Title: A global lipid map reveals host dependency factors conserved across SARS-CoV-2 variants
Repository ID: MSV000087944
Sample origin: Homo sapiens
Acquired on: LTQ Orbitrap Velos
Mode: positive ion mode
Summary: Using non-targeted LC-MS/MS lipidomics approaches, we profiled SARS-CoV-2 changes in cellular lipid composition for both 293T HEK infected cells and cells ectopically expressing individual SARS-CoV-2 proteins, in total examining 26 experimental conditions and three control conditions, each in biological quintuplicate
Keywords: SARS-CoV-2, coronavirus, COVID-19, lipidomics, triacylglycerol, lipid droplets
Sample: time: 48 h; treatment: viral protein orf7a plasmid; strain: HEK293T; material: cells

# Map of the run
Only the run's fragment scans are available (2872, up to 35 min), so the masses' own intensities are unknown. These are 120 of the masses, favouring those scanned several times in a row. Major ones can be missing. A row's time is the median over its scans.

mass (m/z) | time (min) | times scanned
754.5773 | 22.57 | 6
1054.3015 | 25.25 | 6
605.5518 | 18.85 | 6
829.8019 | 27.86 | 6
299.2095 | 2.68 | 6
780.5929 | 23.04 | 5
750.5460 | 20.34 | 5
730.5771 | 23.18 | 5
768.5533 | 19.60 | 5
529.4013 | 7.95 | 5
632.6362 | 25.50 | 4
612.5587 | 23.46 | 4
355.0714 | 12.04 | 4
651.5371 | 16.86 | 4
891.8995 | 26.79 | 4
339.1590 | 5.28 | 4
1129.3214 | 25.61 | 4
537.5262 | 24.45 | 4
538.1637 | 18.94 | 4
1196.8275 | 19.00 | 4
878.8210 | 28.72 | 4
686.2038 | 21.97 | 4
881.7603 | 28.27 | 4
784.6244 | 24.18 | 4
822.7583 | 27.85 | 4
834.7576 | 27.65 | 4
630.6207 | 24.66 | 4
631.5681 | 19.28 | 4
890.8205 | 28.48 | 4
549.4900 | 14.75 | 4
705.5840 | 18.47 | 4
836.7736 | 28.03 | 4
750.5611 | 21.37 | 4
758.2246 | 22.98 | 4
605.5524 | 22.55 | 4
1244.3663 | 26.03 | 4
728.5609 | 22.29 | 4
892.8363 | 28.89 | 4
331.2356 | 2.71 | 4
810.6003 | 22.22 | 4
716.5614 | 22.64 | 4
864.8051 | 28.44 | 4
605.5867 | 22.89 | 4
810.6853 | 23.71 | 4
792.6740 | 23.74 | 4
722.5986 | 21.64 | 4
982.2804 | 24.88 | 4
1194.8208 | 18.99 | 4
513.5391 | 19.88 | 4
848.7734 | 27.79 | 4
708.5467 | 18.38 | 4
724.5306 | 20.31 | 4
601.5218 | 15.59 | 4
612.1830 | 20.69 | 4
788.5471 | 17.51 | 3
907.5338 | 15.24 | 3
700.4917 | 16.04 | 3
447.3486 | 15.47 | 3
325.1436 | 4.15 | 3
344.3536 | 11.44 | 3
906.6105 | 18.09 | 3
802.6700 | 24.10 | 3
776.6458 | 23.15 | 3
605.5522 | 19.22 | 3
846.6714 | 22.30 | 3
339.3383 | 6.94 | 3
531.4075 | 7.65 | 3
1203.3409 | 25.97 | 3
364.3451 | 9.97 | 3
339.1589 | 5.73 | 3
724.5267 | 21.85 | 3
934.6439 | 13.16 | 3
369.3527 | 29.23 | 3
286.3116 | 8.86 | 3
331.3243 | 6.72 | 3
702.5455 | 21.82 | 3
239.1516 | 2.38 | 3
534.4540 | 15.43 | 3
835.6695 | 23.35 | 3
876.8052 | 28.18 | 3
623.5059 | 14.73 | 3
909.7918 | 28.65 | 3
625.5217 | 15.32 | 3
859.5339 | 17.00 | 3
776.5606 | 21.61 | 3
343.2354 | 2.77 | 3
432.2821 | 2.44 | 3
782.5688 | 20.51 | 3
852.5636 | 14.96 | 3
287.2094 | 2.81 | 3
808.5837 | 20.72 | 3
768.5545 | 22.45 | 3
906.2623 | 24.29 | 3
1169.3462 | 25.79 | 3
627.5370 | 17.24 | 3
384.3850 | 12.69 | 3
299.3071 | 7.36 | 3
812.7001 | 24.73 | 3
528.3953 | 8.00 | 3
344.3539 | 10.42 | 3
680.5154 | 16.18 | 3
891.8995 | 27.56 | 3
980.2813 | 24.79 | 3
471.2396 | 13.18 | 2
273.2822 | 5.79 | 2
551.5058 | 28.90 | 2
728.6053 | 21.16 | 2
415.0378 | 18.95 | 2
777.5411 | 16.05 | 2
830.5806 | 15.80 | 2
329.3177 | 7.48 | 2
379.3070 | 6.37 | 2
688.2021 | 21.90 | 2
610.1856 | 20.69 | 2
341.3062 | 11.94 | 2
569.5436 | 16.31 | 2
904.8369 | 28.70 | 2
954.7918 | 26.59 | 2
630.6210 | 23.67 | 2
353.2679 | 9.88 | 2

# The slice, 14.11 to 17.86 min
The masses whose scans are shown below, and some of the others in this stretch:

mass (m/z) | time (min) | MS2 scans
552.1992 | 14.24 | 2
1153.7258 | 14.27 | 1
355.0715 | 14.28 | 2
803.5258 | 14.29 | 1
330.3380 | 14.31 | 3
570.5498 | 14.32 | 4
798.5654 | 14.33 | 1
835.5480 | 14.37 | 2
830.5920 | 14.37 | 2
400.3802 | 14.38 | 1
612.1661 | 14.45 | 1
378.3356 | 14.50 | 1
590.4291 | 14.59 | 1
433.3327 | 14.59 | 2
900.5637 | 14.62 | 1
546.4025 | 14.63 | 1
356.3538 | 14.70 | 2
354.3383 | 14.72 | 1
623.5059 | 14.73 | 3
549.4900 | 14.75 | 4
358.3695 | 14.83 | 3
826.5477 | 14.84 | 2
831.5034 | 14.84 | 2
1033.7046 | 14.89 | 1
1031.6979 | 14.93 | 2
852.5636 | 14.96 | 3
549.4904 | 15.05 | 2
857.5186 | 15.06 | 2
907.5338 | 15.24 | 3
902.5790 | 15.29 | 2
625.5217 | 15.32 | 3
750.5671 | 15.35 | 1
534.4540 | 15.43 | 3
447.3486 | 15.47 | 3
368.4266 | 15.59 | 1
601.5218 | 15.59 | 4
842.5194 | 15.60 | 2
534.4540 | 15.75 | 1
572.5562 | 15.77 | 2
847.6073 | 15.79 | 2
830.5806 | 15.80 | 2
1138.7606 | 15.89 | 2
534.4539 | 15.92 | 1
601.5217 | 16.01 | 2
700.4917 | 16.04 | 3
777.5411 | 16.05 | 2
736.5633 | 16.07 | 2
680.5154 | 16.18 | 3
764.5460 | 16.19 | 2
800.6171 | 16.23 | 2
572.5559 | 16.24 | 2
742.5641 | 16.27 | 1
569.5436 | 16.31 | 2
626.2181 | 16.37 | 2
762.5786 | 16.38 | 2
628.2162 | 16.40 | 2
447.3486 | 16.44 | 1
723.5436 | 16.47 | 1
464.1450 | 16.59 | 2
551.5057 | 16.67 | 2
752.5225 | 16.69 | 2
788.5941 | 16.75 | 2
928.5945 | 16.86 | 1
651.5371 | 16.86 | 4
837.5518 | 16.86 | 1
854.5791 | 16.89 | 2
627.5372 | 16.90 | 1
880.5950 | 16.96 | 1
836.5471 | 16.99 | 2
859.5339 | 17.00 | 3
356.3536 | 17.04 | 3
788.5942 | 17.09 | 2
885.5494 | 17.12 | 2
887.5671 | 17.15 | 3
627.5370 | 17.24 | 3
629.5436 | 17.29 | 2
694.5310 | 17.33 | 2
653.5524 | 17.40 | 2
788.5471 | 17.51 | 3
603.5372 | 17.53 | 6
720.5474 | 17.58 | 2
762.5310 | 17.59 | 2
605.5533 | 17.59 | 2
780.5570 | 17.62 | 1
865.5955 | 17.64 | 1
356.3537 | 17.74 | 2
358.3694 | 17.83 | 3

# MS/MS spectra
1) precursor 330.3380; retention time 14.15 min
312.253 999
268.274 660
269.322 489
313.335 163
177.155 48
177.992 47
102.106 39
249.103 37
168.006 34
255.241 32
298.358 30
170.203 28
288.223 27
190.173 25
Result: Tentative composition C20H44NO2+.

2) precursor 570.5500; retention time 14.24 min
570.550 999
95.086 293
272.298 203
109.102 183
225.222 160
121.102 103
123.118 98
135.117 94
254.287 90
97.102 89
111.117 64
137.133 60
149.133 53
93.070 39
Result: Fragments with one fitting formula: 149.133 C11H17+, 137.133 C10H17+, 135.117 C10H15+, 123.118 C9H15+, 121.102 C9H13+, 111.117 C8H15+, 109.102 C8H13+, 97.102 C7H13+, 95.086 C7H11+, 93.070 C7H9+.

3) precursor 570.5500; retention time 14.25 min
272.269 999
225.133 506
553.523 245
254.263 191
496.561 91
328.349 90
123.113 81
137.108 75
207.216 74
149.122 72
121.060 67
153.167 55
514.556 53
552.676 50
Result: Mass differences fit NH3 to 553.523. Fragments with one fitting formula: 137.108 C8H13N2+.

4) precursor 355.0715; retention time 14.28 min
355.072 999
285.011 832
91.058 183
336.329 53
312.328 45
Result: Likely siloxane background ion. This scan alone may not settle the call.

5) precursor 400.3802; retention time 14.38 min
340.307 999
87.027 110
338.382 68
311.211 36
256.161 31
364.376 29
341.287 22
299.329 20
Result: Tentative composition C24H50NO3+. Much of the strong signal is not assigned to this ion.

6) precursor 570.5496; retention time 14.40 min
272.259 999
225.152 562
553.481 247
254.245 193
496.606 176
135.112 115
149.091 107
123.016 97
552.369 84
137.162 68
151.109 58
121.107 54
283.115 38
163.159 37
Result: Tentative formulas, best first: C35H72NO4+ 0.14.

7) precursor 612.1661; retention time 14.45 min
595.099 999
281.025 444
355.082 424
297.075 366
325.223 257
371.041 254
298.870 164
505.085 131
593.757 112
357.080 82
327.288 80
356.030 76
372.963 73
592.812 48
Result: Likely siloxane background ion. This scan alone may not settle the call.

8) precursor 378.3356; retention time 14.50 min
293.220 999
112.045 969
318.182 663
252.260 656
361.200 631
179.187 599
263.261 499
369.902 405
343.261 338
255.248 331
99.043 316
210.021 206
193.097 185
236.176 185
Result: Ion formula C22H45NNaO2+; adduct and structure open. This ion alone may not settle the call. Much of the strong signal is not assigned to this ion.

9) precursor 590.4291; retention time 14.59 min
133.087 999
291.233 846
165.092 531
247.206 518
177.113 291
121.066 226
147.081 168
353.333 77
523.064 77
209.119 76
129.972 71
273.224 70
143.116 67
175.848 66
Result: Tentatively CCCCCCCCCc1ccc(OCCOCCOCCOCCOCCOCCOCCOCCO)cc1 or a related isomer (C31H56O9, [M+NH4]+).
Possible structures for C31H56O9 [M+NH4]+ (probability):
33% CCCCCCCCCc1ccc(OCCOCCOCCOCCOCCOCCOCCOCCO)cc1
4% CCC(C)CCC(CC)c1ccc(OCCOCCOCCOCCOCCOCCOCCOCCO)cc1
4% CCCCCCC(C)(C)c1ccc(OCCOCCOCCOCCOCCOCCOCCOCCO)cc1
3% CCCCC(CCCC)c1ccc(OCCOCCOCCOCCOCCOCCOCCOCCO)cc1
56% not listed
Peak formulas, by exact mass:
121.066 C8H9O+
147.081 C10H11O+
165.092 C10H13O2+
209.119 C12H17O3+
247.206 C17H27O+
291.233 C19H31O2+

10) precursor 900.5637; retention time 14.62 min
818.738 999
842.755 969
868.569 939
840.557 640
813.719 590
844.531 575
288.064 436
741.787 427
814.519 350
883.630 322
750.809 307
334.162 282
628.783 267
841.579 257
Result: Tentative composition C47H83NO13P+. This scan alone may not settle the call. Much of the strong signal is not assigned to this ion.

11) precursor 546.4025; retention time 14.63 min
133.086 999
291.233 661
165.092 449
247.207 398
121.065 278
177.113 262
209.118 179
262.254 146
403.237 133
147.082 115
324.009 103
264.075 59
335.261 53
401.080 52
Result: Tentatively CCCCCCCCCc1ccc(OCCOCCOCCOCCOCCOCCOCCO)cc1 or a related isomer (C29H52O8, [M+NH4]+).
Possible structures for C29H52O8 [M+NH4]+ (probability):
21% CCCCCCCCCc1ccc(OCCOCCOCCOCCOCCOCCOCCO)cc1
17% CCCCCCC(C)(C)c1ccc(OCCOCCOCCOCCOCCOCCOCCO)cc1
62% not listed
Peak formulas, by exact mass:
121.065 C8H9O+
147.082 C10H11O+
165.092 C10H13O2+
209.118 C12H17O3+
247.207 C17H27O+
262.254 C18H32N+
291.233 C19H31O2+

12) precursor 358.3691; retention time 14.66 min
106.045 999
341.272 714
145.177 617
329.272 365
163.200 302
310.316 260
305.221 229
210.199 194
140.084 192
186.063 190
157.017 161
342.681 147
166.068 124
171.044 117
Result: Tentative composition C22H48NO2+. Much of the strong signal is not assigned to this ion.

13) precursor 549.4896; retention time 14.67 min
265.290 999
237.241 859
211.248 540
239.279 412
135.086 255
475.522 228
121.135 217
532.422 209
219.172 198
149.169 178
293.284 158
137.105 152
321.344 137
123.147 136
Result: Tentative composition C35H65O4+. Much of the strong signal is not assigned to this ion.

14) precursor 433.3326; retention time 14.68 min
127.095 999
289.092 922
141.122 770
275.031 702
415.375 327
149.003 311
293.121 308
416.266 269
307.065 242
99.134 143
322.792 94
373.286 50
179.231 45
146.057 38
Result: Tentative composition C27H45O4+. This scan alone may not settle the call. Much of the strong signal is not assigned to this ion.

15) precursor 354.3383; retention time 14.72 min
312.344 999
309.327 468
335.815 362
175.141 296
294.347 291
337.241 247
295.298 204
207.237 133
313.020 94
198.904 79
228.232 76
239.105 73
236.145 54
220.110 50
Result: Tentative composition C22H44NO2+. This scan alone may not settle the call. Much of the strong signal is not assigned to this ion.

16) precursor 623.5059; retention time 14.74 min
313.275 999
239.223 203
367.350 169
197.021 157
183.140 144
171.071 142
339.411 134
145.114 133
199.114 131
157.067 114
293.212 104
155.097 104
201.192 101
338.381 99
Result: Ion formula C41H67O4+; adduct and structure open. This scan alone may not settle the call. Much of the strong signal is not assigned to this ion.

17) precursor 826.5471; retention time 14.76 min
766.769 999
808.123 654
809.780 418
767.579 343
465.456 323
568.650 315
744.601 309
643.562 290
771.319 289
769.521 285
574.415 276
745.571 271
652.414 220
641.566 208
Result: Tentative composition C41H81NO13P+. This ion alone may not settle the call.

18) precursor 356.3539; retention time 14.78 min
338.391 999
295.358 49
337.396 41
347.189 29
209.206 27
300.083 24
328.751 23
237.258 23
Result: Ion formula C22H46NO2+; adduct and structure open. Much of the strong signal is not assigned to this ion.

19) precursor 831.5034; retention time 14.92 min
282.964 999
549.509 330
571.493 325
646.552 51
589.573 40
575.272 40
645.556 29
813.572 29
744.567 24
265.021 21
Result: Likely the lipid PI 32:1 (C41H77O13P, [M+Na]+). This scan alone may not settle the call.

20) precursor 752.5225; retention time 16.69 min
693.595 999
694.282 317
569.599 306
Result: Ion formula C40H76NNaO8P+; adduct and structure open. This scan alone may not settle the call. Much of the strong signal is not assigned to this ion.

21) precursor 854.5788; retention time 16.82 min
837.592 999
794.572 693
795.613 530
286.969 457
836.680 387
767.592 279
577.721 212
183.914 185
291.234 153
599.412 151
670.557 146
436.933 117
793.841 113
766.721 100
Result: Tentative composition C43H85NO13P+.

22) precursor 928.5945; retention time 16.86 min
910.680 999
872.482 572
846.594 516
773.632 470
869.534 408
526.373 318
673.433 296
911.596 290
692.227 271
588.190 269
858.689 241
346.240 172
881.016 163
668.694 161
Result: Tentative composition C49H87NO13P+. This scan alone may not settle the call.

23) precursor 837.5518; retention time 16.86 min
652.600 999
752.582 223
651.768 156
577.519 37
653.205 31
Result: Tentative composition C43H82O13P+. This ion alone may not settle the call.

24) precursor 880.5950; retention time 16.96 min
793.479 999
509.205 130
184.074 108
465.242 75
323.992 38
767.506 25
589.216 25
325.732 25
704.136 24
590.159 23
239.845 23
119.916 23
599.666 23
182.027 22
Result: Tentative composition C45H87NO13P+. This scan alone may not settle the call.

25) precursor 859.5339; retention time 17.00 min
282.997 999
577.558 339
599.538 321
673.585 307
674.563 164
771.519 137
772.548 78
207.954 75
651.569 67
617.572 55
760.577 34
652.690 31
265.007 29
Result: Tentative composition C43H81NaO13P+. This scan alone may not settle the call.

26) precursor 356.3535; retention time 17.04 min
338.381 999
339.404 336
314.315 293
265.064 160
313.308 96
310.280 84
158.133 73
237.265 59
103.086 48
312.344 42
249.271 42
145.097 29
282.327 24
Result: Ion formula C22H46NO2+; adduct and structure open. Much of the strong signal is not assigned to this ion.

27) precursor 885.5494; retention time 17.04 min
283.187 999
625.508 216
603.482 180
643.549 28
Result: Tentative composition C45H83NaO13P+. This scan alone may not settle the call.

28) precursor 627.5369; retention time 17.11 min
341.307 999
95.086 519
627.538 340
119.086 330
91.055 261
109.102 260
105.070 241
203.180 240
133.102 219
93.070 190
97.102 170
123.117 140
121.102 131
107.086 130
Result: Tentative composition C41H71O4+.
Peak formulas, by exact mass:
91.055 C7H7+
93.070 C7H9+
95.086 C7H11+
97.102 C7H13+
105.070 C8H9+
107.086 C8H11+
109.102 C8H13+
119.086 C9H11+
121.102 C9H13+
123.117 C9H15+
133.102 C10H13+
203.180 C15H23+
341.307 C21H41O3+
627.538 C41H71O4+ precursor

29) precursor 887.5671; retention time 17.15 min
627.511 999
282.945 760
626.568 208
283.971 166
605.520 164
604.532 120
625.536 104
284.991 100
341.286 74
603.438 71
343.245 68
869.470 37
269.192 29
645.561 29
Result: Tentative composition C47H84O13P+. This scan alone may not settle the call.

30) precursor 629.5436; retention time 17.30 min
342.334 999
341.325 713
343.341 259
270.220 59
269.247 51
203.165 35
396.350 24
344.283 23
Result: Tentative composition C41H71O4+. What was isolated is the M+2 isotope of that ion.

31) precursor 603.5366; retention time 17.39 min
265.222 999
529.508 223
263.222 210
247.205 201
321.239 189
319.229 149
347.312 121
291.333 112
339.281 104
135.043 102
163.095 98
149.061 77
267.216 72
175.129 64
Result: Tentative composition C39H71O4+. This scan alone may not settle the call. Much of the strong signal is not assigned to this ion.

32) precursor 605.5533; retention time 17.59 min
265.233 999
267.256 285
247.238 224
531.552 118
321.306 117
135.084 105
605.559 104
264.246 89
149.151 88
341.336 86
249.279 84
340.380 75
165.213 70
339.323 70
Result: Ion formula C39H73O4+; adduct and structure open. This scan alone may not settle the call. Much of the strong signal is not assigned to this ion.

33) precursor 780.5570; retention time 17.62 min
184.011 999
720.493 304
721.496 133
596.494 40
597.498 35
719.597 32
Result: Tentative composition C44H79NO8P+. This scan alone may not settle the call.

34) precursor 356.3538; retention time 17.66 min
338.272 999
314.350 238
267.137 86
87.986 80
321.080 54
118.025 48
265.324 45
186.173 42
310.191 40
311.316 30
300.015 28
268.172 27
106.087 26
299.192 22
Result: Ion formula C22H46NO2+; adduct and structure open. Much of the strong signal is not assigned to this ion.

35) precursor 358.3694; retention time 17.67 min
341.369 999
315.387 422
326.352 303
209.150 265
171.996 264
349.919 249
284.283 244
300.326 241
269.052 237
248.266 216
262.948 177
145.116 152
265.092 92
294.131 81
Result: Ion formula C22H48NO2+; adduct and structure open.

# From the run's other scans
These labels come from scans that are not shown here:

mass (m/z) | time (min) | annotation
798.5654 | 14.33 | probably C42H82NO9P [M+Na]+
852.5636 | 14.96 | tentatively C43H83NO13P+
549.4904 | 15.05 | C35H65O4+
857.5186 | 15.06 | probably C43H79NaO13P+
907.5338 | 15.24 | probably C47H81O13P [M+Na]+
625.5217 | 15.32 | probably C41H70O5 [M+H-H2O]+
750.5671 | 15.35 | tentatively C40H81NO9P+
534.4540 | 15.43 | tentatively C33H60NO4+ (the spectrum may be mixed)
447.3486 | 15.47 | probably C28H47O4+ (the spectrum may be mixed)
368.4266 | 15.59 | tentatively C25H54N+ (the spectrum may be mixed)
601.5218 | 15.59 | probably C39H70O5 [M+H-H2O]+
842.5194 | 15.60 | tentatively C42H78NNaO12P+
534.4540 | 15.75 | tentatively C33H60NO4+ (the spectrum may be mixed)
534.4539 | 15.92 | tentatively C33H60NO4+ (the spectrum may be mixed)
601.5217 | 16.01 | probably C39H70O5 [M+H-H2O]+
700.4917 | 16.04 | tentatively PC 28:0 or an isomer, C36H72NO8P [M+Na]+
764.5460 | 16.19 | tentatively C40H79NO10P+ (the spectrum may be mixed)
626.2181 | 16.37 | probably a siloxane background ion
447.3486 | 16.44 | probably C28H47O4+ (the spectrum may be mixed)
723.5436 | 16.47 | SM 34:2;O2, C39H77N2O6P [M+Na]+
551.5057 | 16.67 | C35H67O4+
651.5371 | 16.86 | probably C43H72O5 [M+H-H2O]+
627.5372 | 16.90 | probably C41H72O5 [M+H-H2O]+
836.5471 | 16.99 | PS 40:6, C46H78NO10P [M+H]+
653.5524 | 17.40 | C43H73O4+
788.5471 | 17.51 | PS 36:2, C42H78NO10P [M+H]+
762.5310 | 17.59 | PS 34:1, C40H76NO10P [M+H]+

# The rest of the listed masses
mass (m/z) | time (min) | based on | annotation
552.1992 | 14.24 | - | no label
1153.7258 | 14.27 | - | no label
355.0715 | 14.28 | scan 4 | probably a siloxane background ion
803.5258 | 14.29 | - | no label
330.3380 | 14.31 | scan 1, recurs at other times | tentatively C20H44NO2+ (perhaps background, or a peak's tail)
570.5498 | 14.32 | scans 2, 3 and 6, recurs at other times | no label (perhaps background, or a peak's tail)
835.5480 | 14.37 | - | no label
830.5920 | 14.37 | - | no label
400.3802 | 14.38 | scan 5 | tentatively C24H50NO3+ (the spectrum may be mixed)
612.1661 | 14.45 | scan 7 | probably a siloxane background ion
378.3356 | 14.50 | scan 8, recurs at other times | probably C22H45NNaO2+ (the spectrum may be mixed) (perhaps background, or a peak's tail)
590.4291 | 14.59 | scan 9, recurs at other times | tentatively CCCCCCCCCc1ccc(OCCOCCOCCOCCOCCOCCOCCOCCO)cc1 or an isomer, C31H56O9 [M+NH4]+, usually a lab contaminant (perhaps background, or a peak's tail)
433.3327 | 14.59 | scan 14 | tentatively C27H45O4+ (the spectrum may be mixed)
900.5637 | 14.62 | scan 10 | tentatively C47H83NO13P+ (the spectrum may be mixed)
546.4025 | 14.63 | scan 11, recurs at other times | tentatively CCCCCCCCCc1ccc(OCCOCCOCCOCCOCCOCCOCCO)cc1 or an isomer, C29H52O8 [M+NH4]+, usually a lab contaminant (perhaps background, or a peak's tail)
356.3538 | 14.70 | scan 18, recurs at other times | probably C22H46NO2+ (the spectrum may be mixed) (perhaps background, or a peak's tail)
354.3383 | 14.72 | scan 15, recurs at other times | tentatively C22H44NO2+ (the spectrum may be mixed) (perhaps background, or a peak's tail)
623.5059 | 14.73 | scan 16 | probably C41H67O4+ (the spectrum may be mixed)
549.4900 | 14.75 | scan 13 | tentatively C35H65O4+ (the spectrum may be mixed)
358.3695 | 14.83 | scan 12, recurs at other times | tentatively C22H48NO2+ (the spectrum may be mixed) (perhaps background, or a peak's tail)
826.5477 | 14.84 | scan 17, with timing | probably [M+NH4]+ of the molecule that gives 831.5034 (likely PI 32:1)
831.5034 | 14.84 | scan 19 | likely PI 32:1, C41H77O13P [M+Na]+
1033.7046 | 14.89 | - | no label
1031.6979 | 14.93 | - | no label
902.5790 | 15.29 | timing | probably [M+NH4]+ of the molecule that gives 907.5338 (C47H81O13P)
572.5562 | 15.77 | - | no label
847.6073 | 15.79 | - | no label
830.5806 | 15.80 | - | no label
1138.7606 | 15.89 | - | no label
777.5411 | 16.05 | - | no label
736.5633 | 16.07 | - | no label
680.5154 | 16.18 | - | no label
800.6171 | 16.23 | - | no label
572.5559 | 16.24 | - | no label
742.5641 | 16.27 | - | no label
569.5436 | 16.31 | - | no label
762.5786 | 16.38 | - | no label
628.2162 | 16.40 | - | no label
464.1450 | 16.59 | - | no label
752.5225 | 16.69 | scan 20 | probably C40H76NNaO8P+ (the spectrum may be mixed)
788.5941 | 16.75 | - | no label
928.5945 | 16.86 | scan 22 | tentatively C49H87NO13P+
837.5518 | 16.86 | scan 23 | tentatively C43H82O13P+
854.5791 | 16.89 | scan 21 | tentatively C43H85NO13P+
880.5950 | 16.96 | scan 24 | tentatively C45H87NO13P+
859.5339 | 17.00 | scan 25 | tentatively C43H81NaO13P+
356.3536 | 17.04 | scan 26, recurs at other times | probably C22H46NO2+ (the spectrum may be mixed) (perhaps background, or a peak's tail)
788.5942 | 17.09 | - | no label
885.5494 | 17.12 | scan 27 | tentatively C45H83NaO13P+
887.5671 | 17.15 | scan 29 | tentatively C47H84O13P+
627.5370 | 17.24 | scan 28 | tentatively C41H71O4+
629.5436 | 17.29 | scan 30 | perhaps an isotope peak of C41H71O4+
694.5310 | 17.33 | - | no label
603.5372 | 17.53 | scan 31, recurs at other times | tentatively C39H71O4+ (the spectrum may be mixed) (perhaps background, or a peak's tail)
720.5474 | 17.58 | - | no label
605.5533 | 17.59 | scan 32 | probably C39H73O4+ (the spectrum may be mixed)
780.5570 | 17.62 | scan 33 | tentatively C44H79NO8P+
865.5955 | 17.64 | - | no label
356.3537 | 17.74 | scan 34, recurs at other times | probably C22H46NO2+ (the spectrum may be mixed) (perhaps background, or a peak's tail)
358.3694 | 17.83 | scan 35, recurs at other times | probably C22H48NO2+ (perhaps background, or a peak's tail)

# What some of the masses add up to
- At 14.84 min, 2 masses probably come from one molecule, likely PI 32:1 (C41H77O13P): 831.5034 [M+Na]+ and 826.5477 [M+NH4]+.
- At 15.24 min, 2 masses probably come from one molecule, C47H81O13P: 907.5338 [M+Na]+ and 902.5790 [M+NH4]+.